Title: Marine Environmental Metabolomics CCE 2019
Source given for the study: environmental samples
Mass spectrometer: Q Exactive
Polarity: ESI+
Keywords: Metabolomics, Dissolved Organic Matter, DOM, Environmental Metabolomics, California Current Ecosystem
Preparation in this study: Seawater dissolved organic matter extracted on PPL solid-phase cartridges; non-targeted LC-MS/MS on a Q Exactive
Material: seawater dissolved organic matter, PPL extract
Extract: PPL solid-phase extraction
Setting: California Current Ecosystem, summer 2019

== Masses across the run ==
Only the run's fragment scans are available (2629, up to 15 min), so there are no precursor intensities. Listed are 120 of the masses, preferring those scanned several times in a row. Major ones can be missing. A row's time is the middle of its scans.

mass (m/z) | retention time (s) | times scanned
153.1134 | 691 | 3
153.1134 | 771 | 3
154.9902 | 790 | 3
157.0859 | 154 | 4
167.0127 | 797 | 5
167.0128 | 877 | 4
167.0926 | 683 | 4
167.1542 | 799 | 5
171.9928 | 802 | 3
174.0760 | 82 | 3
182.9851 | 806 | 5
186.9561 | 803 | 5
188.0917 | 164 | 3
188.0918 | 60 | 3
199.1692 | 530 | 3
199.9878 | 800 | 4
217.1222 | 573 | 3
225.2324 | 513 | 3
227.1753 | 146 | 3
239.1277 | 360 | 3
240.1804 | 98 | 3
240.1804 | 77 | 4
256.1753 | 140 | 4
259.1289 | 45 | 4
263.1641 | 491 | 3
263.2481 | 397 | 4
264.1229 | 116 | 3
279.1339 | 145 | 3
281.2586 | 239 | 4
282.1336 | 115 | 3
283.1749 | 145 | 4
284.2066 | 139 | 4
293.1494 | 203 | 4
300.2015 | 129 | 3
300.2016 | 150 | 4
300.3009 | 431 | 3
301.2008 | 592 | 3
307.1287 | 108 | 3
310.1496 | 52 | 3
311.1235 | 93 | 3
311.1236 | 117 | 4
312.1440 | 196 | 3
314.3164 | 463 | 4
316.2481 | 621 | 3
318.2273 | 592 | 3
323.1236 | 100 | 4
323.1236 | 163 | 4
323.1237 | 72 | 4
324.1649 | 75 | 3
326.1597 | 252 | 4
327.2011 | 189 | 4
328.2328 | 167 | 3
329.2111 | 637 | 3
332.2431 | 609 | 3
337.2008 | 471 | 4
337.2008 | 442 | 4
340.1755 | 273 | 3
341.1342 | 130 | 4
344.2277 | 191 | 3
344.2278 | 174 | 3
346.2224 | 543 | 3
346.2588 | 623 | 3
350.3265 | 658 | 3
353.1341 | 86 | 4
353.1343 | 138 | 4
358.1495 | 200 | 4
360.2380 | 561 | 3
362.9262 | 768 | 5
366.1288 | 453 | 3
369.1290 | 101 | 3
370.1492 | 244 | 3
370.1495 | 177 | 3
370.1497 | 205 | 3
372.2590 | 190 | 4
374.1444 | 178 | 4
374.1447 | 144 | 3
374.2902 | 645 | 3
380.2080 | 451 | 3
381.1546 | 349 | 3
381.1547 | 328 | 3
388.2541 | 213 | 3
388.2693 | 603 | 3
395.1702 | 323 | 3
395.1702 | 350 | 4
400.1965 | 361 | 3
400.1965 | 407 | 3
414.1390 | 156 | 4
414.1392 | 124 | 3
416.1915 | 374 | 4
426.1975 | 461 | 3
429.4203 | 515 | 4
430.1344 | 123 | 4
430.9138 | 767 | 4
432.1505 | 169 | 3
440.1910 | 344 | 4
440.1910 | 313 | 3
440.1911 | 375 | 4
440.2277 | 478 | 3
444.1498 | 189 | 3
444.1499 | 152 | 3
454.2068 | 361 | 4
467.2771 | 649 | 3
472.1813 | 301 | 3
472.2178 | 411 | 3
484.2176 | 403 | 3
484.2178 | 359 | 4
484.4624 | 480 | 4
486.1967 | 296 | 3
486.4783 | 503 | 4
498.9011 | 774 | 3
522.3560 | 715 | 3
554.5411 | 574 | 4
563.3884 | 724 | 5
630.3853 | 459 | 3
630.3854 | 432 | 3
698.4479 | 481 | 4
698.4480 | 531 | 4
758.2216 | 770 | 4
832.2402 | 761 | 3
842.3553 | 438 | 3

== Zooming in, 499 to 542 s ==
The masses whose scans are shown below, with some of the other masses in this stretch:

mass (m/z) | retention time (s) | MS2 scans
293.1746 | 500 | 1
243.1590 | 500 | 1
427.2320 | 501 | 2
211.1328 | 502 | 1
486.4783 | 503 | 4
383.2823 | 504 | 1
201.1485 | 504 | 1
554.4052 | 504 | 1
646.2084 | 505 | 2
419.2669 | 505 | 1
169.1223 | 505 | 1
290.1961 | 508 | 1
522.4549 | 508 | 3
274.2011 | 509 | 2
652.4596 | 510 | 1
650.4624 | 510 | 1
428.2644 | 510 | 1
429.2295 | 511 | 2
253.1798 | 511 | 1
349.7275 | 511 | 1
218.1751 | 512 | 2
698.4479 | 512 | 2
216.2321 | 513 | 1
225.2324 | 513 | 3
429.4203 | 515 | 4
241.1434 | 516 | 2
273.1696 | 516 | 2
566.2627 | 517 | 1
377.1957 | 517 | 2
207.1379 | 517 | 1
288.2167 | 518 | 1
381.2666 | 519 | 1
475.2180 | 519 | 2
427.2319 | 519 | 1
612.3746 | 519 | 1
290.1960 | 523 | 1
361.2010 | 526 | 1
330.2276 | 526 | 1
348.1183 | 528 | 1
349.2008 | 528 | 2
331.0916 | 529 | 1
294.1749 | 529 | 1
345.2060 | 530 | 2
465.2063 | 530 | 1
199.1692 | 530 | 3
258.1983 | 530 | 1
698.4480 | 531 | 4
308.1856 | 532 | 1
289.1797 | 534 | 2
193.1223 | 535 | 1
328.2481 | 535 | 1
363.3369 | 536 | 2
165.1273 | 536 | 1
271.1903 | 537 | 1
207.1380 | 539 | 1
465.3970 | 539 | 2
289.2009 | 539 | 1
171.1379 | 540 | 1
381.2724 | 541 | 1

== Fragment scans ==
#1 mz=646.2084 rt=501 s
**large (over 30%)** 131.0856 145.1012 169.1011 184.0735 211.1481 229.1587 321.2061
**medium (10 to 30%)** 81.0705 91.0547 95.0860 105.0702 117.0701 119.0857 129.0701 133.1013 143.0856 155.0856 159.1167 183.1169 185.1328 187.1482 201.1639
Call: By mass alone: 155.0856 C12H11+, 145.1012 C11H13+, 143.0856 C11H11+, 131.0856 C10H11+, 129.0701 C10H9+, 119.0857 C9H11+, 117.0701 C9H9+, 105.0702 C8H9+, 95.0860 C7H11+, 91.0547 C7H7+, 81.0705 C6H9+. Often a marker: 91.0547 (benzyl or tropylium); isomers are possible.

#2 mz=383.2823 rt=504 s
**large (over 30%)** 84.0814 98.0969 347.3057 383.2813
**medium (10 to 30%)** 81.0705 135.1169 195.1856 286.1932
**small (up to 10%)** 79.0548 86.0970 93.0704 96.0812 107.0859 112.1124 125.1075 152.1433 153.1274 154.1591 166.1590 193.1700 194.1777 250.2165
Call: Losses from the precursor: HCl to 347.3057. By mass alone: 154.1591 C10H20N+, 135.1169 C10H15+, 125.1075 C7H13N2+, 112.1124 C7H14N+, 107.0859 C8H11+, 98.0969 C6H12N+, 96.0812 C6H10N+, 93.0704 C7H9+, 86.0970 C5H12N+, 84.0814 C5H10N+, 81.0705 C6H9+, 79.0548 C6H7+. Often a marker: 84.0814 (lysine or pipecolate immonium); isomers are possible.

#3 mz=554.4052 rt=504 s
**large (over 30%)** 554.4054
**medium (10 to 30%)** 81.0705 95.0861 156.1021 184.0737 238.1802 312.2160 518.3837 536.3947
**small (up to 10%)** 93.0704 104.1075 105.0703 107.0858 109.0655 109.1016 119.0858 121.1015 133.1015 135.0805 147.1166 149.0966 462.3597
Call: By mass alone: 156.1021 C8H14NO2+, 149.0966 C10H13O+, 135.0805 C9H11O+, 119.0858 C9H11+, 109.1016 C8H13+, 109.0655 C7H9O+, 107.0858 C8H11+, 105.0703 C8H9+, 104.1075 C5H14NO+, 95.0861 C7H11+, 93.0704 C7H9+, 81.0705 C6H9+. Often a marker: 104.1075 (choline); isomers are possible.

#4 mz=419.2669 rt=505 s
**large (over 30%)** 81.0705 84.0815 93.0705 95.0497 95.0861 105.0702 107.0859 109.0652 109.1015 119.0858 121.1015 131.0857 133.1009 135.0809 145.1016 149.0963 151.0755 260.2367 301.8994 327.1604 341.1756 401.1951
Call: C20H40N2O5P+; most likely C20H39N2O5P as [M+H]+. No structure assigned. Class: Organic phosphoric acids and derivatives. This scan alone may not settle the call.
Structure candidates for C20H39N2O5P [M+H]+, most likely first:
- CCCCCCCC=CC=CCCC=CC(O)C(N)COP(=O)(O)OCCN (in silico): 0.14
- other: 0.86
Peak formulas, by exact mass:
- 81.0705 = C6H9+
- 84.0815 = C5H10N+
- 93.0705 = C7H9+
- 95.0497 = C6H7O+
- 95.0861 = C7H11+
- 105.0702 = C8H9+
- 107.0859 = C8H11+
- 109.0652 = C7H9O+
- 109.1015 = C8H13+
- 119.0858 = C9H11+
- 131.0857 = C10H11+
- 135.0809 = C9H11O+
- 145.1016 = C11H13+
- 149.0963 = C10H13O+
- 151.0755 = C9H11O2+
- 341.1756 = C17H28NO4P+•

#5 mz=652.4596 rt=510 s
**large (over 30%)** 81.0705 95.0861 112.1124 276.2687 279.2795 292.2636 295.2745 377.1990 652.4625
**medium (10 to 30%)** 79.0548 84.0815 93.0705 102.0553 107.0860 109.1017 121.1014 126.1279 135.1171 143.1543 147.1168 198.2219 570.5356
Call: By mass alone: 143.1543 C8H19N2+, 135.1171 C10H15+, 126.1279 C8H16N+, 112.1124 C7H14N+, 109.1017 C8H13+, 107.0860 C8H11+, 102.0553 C4H8NO2+, 95.0861 C7H11+, 93.0705 C7H9+, 81.0705 C6H9+, 79.0548 C6H7+.

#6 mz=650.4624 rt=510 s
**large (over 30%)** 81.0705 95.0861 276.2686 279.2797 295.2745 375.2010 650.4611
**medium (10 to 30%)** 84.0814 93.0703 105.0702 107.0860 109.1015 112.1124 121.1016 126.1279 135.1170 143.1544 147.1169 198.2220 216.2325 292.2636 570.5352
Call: By mass alone: 147.1169 C11H15+, 143.1544 C8H19N2+, 135.1170 C10H15+, 126.1279 C8H16N+, 112.1124 C7H14N+, 109.1015 C8H13+, 107.0860 C8H11+, 105.0702 C8H9+, 95.0861 C7H11+, 93.0703 C7H9+, 84.0814 C5H10N+, 81.0705 C6H9+. Often a marker: 84.0814 (lysine or pipecolate immonium); isomers are possible.

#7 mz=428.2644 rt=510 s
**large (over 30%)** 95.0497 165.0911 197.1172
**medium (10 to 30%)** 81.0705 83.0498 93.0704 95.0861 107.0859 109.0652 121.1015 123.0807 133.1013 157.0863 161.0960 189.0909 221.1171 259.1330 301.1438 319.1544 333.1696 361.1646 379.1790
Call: C22H38NO7+; most likely C22H37NO7 as [M+H]+. No structure assigned.
Peak formulas, by exact mass:
- 81.0705 = C6H9+
- 83.0498 = C5H7O+
- 93.0704 = C7H9+
- 95.0497 = C6H7O+
- 95.0861 = C7H11+
- 107.0859 = C8H11+
- 109.0652 = C7H9O+
- 123.0807 = C8H11O+
- 157.0863 = C8H13O3+
- 161.0960 = C11H13O+
- 165.0911 = C10H13O2+
- 189.0909 = C12H13O2+
- 197.1172 = C11H17O3+
- 221.1171 = C13H17O3+

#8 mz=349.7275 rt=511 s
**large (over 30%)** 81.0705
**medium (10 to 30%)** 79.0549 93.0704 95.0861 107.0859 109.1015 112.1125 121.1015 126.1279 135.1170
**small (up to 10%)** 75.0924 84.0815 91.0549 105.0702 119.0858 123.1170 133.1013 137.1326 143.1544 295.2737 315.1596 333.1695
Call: By mass alone: 143.1544 C8H19N2+, 137.1326 C10H17+, 135.1170 C10H15+, 126.1279 C8H16N+, 123.1170 C9H15+, 119.0858 C9H11+, 112.1125 C7H14N+, 109.1015 C8H13+, 107.0859 C8H11+, 105.0702 C8H9+, 95.0861 C7H11+, 93.0704 C7H9+, 91.0549 C7H7+, 84.0815 C5H10N+, 81.0705 C6H9+, 79.0549 C6H7+.

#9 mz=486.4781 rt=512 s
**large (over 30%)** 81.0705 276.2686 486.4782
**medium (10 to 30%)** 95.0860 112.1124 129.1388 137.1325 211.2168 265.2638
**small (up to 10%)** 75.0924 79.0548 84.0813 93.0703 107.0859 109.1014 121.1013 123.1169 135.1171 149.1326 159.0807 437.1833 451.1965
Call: C32H60N3+; most likely C32H59N3 as [M+H]+. No structure assigned.
Structure candidates for C32H59N3 [M+H]+, most likely first:
- CC(C)=CCCC(C)=CCCC(C)=CCNCCCCNCCCNCC=C(C)CCC=C(C)C (in silico): 0.07
- CC(C)=CCCC(C)=CCCC(C)=CCNCCCCN(CC=C(C)CCC=C(C)C)CCCN (in silico): 0.03
- other: 0.90
Peak formulas, by exact mass:
- 75.0924 = C3H11N2+
- 79.0548 = C6H7+
- 81.0705 = C6H9+
- 84.0813 = C5H10N+
- 93.0703 = C7H9+
- 95.0860 = C7H11+
- 107.0859 = C8H11+
- 109.1014 = C8H13+
- 112.1124 = C7H14N+
- 129.1388 = C7H17N2+
- 137.1325 = C10H17+
- 149.1326 = C11H17+
- 211.2168 = C13H27N2+
- 265.2638 = C17H33N2+
- 276.2686 = C19H34N+
- 486.4782 = C32H60N3+ (precursor)

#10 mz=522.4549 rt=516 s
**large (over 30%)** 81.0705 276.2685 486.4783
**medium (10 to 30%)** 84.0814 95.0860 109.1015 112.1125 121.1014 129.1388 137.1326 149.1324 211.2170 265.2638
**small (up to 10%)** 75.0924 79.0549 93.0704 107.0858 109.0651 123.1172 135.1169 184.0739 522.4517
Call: By mass alone: 137.1326 C10H17+, 135.1169 C10H15+, 129.1388 C7H17N2+, 123.1172 C9H15+, 112.1125 C7H14N+, 109.1015 C8H13+, 107.0858 C8H11+, 95.0860 C7H11+, 93.0704 C7H9+, 84.0814 C5H10N+, 81.0705 C6H9+, 79.0549 C6H7+, 75.0924 C3H11N2+.

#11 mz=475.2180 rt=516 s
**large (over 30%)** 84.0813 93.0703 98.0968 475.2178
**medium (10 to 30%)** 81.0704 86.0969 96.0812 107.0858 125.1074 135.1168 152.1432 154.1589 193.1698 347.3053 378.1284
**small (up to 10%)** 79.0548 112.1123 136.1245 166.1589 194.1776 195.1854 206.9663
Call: By mass alone: 135.1168 C10H15+, 125.1074 C7H13N2+, 112.1123 C7H14N+, 107.0858 C8H11+, 98.0968 C6H12N+, 96.0812 C6H10N+, 93.0703 C7H9+, 86.0969 C5H12N+, 84.0813 C5H10N+, 81.0704 C6H9+, 79.0548 C6H7+. Often a marker: 86.0969 (leucine or isoleucine immonium), 84.0813 (lysine or pipecolate immonium); isomers are possible.

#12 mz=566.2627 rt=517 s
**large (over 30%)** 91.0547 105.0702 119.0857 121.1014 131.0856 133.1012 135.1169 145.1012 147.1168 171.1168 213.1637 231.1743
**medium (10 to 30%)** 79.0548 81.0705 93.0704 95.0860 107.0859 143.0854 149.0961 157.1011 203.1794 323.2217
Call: A weak lead: SQMG 16:4, C25H40O11S, [M+NH4]+.
Peak formulas, by exact mass:
- 79.0548 = C6H7+
- 81.0705 = C6H9+
- 91.0547 = C7H7+
- 93.0704 = C7H9+
- 95.0860 = C7H11+
- 105.0702 = C8H9+
- 107.0859 = C8H11+
- 119.0857 = C9H11+
- 131.0856 = C10H11+
- 135.1169 = C10H15+
- 143.0854 = C11H11+
- 145.1012 = C11H13+
- 147.1168 = C11H15+
- 149.0961 = C10H13O+
- 157.1011 = C12H13+
- 171.1168 = C13H15+
- 203.1794 = C15H23+
- 213.1637 = C16H21+
- 231.1743 = C16H23O+
- 323.2217 = C19H31O4+

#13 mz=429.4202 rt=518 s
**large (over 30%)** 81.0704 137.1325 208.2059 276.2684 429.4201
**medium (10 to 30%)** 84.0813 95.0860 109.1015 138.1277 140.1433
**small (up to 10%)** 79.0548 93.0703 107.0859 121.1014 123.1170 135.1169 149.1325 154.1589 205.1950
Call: Ion formula C29H53N2+; adduct and structure open.
Peak formulas, by exact mass:
- 81.0704 = C6H9+
- 84.0813 = C5H10N+
- 93.0703 = C7H9+
- 95.0860 = C7H11+
- 107.0859 = C8H11+
- 109.1015 = C8H13+
- 123.1170 = C9H15+
- 135.1169 = C10H15+
- 137.1325 = C10H17+
- 138.1277 = C9H16N+
- 140.1433 = C9H18N+
- 149.1325 = C11H17+
- 154.1589 = C10H20N+
- 208.2059 = C14H26N+
- 429.4201 = C29H53N2+ (precursor)

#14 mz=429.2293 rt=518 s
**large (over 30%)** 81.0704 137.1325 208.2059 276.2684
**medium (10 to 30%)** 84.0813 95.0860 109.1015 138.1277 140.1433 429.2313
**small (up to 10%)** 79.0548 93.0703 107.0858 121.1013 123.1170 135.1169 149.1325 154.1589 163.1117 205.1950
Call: By mass alone: 149.1325 C11H17+, 138.1277 C9H16N+, 137.1325 C10H17+, 135.1169 C10H15+, 109.1015 C8H13+, 95.0860 C7H11+, 84.0813 C5H10N+, 81.0704 C6H9+. Often a marker: 84.0813 (lysine or pipecolate immonium); isomers are possible.

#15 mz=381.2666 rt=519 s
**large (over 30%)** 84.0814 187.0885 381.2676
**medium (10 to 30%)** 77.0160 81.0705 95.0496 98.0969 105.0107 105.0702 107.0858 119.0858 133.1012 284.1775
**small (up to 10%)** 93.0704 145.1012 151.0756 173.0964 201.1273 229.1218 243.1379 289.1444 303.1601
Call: By mass alone: 145.1012 C11H13+, 119.0858 C9H11+, 107.0858 C8H11+, 105.0702 C8H9+, 98.0969 C6H12N+, 95.0496 C6H7O+, 93.0704 C7H9+, 84.0814 C5H10N+, 81.0705 C6H9+. Often a marker: 84.0814 (lysine or pipecolate immonium); isomers are possible.

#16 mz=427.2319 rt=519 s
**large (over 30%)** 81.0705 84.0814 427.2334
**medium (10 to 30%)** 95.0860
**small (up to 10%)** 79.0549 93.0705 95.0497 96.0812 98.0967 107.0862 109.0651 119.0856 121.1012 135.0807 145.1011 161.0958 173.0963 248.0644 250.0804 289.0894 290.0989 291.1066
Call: By mass alone: 173.0963 C12H13O+, 107.0862 C8H11+, 98.0967 C6H12N+, 96.0812 C6H10N+, 95.0860 C7H11+, 95.0497 C6H7O+, 93.0705 C7H9+, 84.0814 C5H10N+, 81.0705 C6H9+, 79.0549 C6H7+. Often a marker: 84.0814 (lysine or pipecolate immonium); isomers are possible.

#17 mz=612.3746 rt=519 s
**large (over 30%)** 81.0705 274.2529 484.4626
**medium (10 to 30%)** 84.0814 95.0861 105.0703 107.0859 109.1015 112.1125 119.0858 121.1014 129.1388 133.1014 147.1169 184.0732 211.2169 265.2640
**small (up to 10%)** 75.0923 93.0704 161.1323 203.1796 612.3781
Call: Ion formula C32H54NO10+; adduct and structure open. This scan alone may not settle the call.
Peak formulas, by exact mass:
- 81.0705 = C6H9+
- 84.0814 = C5H10N+
- 93.0704 = C7H9+
- 95.0861 = C7H11+
- 105.0703 = C8H9+
- 107.0859 = C8H11+
- 109.1015 = C8H13+
- 112.1125 = C7H14N+
- 119.0858 = C9H11+
- 147.1169 = C11H15+
- 161.1323 = C12H17+
- 203.1796 = C15H23+
- 274.2529 = C19H32N+
- 612.3781 = C32H54NO10+ (precursor)

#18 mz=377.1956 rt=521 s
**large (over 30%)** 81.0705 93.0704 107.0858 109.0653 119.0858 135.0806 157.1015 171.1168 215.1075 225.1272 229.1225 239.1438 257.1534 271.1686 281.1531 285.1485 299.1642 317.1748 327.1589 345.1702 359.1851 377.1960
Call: C21H29O6+; most likely C21H28O6 as [M+H]+. No structure assigned. Class: Prenol lipids.
Peak formulas, by exact mass:
- 81.0705 = C6H9+
- 93.0704 = C7H9+
- 107.0858 = C8H11+
- 109.0653 = C7H9O+
- 119.0858 = C9H11+
- 135.0806 = C9H11O+
- 157.1015 = C12H13+
- 171.1168 = C13H15+
- 215.1075 = C14H15O2+
- 225.1272 = C16H17O+
- 229.1225 = C15H17O2+
- 239.1438 = C17H19O+
- 257.1534 = C17H21O2+
- 285.1485 = C18H21O3+
- 299.1642 = C19H23O3+
- 317.1748 = C19H25O4+
- 345.1702 = C20H25O5+
- 377.1960 = C21H29O6+ (precursor)

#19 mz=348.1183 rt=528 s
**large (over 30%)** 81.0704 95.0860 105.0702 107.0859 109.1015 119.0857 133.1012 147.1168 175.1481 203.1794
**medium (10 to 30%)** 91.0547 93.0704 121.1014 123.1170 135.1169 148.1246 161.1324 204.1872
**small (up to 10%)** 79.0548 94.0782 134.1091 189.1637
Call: By mass alone: 135.1169 C10H15+, 123.1170 C9H15+, 119.0857 C9H11+, 109.1015 C8H13+, 107.0859 C8H11+, 105.0702 C8H9+, 95.0860 C7H11+, 93.0704 C7H9+, 91.0547 C7H7+, 81.0704 C6H9+, 79.0548 C6H7+.

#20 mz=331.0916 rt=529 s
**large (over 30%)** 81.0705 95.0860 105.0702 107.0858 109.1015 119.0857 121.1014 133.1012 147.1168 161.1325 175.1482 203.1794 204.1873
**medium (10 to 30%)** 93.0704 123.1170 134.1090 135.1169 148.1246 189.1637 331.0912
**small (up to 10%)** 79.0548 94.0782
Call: By mass alone: 123.1170 C9H15+, 119.0857 C9H11+, 109.1015 C8H13+, 107.0858 C8H11+, 105.0702 C8H9+, 95.0860 C7H11+, 93.0704 C7H9+, 81.0705 C6H9+, 79.0548 C6H7+.

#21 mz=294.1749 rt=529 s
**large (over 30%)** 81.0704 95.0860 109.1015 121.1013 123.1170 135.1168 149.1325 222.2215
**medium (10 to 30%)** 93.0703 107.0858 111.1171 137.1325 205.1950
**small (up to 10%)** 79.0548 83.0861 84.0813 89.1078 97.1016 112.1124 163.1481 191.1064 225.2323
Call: By mass alone: 149.1325 C11H17+, 137.1325 C10H17+, 135.1168 C10H15+, 123.1170 C9H15+, 111.1171 C8H15+, 109.1015 C8H13+, 107.0858 C8H11+, 97.1016 C7H13+, 95.0860 C7H11+, 93.0703 C7H9+, 83.0861 C6H11+, 81.0704 C6H9+, 79.0548 C6H7+.

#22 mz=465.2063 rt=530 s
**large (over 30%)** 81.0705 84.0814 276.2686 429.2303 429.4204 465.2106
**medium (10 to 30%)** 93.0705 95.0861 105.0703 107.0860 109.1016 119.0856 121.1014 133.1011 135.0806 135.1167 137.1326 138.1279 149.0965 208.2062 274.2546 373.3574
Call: Losses from the precursor: HCl to 429.2303. By mass alone: 149.0965 C10H13O+, 138.1279 C9H16N+, 137.1326 C10H17+, 135.0806 C9H11O+, 119.0856 C9H11+, 109.1016 C8H13+, 107.0860 C8H11+, 105.0703 C8H9+, 95.0861 C7H11+, 93.0705 C7H9+, 84.0814 C5H10N+, 81.0705 C6H9+. Often a marker: 84.0814 (lysine or pipecolate immonium); isomers are possible.

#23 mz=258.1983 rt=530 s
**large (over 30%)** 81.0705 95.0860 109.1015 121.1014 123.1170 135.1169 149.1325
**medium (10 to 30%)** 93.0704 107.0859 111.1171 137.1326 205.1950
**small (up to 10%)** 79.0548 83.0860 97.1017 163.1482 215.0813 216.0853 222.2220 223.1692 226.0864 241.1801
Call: By mass alone: 149.1325 C11H17+, 137.1326 C10H17+, 135.1169 C10H15+, 123.1170 C9H15+, 111.1171 C8H15+, 109.1015 C8H13+, 107.0859 C8H11+, 97.1017 C7H13+, 95.0860 C7H11+, 93.0704 C7H9+, 83.0860 C6H11+, 81.0705 C6H9+, 79.0548 C6H7+.

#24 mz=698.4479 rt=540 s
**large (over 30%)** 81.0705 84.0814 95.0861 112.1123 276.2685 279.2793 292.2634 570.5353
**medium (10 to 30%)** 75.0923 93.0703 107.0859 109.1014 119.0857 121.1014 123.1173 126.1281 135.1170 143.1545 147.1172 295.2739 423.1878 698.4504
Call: By mass alone: 147.1172 C11H15+, 143.1545 C8H19N2+, 135.1170 C10H15+, 126.1281 C8H16N+, 123.1173 C9H15+, 119.0857 C9H11+, 112.1123 C7H14N+, 109.1014 C8H13+, 107.0859 C8H11+, 95.0861 C7H11+, 93.0703 C7H9+, 84.0814 C5H10N+, 81.0705 C6H9+, 75.0923 C3H11N2+. Often a marker: 84.0814 (lysine or pipecolate immonium); isomers are possible.

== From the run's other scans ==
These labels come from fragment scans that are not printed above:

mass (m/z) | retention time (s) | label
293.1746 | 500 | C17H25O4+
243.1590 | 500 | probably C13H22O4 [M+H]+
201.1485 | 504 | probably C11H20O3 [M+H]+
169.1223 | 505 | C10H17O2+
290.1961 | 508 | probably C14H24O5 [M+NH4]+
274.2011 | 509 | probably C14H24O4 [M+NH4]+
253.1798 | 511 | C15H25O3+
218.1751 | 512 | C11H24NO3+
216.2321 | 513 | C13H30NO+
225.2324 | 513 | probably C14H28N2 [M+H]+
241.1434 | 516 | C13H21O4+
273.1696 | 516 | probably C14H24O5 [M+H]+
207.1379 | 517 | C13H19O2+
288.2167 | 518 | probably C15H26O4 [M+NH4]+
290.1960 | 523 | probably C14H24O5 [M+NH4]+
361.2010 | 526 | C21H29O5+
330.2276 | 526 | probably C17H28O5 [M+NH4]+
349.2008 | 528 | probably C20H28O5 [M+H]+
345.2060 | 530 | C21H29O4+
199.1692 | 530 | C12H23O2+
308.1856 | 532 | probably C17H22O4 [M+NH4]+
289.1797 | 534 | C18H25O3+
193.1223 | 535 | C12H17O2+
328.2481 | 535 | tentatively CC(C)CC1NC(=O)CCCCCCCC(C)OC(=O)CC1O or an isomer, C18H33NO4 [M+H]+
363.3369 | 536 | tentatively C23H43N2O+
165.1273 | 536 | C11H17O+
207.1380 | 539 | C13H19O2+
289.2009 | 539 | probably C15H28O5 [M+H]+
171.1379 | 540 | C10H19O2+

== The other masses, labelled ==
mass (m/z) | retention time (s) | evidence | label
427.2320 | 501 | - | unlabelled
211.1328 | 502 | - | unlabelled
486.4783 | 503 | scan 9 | probably C32H59N3 [M+H]+
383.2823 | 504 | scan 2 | unlabelled
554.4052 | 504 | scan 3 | unlabelled
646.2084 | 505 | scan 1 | unlabelled
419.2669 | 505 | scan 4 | probably C20H39N2O5P [M+H]+
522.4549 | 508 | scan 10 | unlabelled
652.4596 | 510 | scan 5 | unlabelled
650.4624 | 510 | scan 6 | unlabelled
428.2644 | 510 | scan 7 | probably C22H37NO7 [M+H]+
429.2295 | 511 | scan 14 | unlabelled
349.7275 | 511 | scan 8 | unlabelled
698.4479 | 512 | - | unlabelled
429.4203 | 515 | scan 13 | C29H53N2+
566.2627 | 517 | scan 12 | tentatively SQMG 16:4, C25H40O11S [M+NH4]+
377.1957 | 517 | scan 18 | probably C21H28O6 [M+H]+
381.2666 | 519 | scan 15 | unlabelled
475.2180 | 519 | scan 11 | unlabelled
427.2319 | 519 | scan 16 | unlabelled
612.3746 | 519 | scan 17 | probably C32H54NO10+
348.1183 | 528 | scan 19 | unlabelled
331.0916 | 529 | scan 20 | unlabelled
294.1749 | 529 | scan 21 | unlabelled
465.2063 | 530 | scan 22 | unlabelled
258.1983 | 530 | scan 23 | unlabelled
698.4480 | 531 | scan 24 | unlabelled
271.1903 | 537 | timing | probably [M+H-H2O]+ of the molecule that gives 289.2009 (C15H28O5)
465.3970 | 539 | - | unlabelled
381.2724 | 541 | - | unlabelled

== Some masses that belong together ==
- At 539 s, 2 masses probably come from one molecule, C15H28O5: 289.2009 [M+H]+ and 271.1903 [M+H-H2O]+.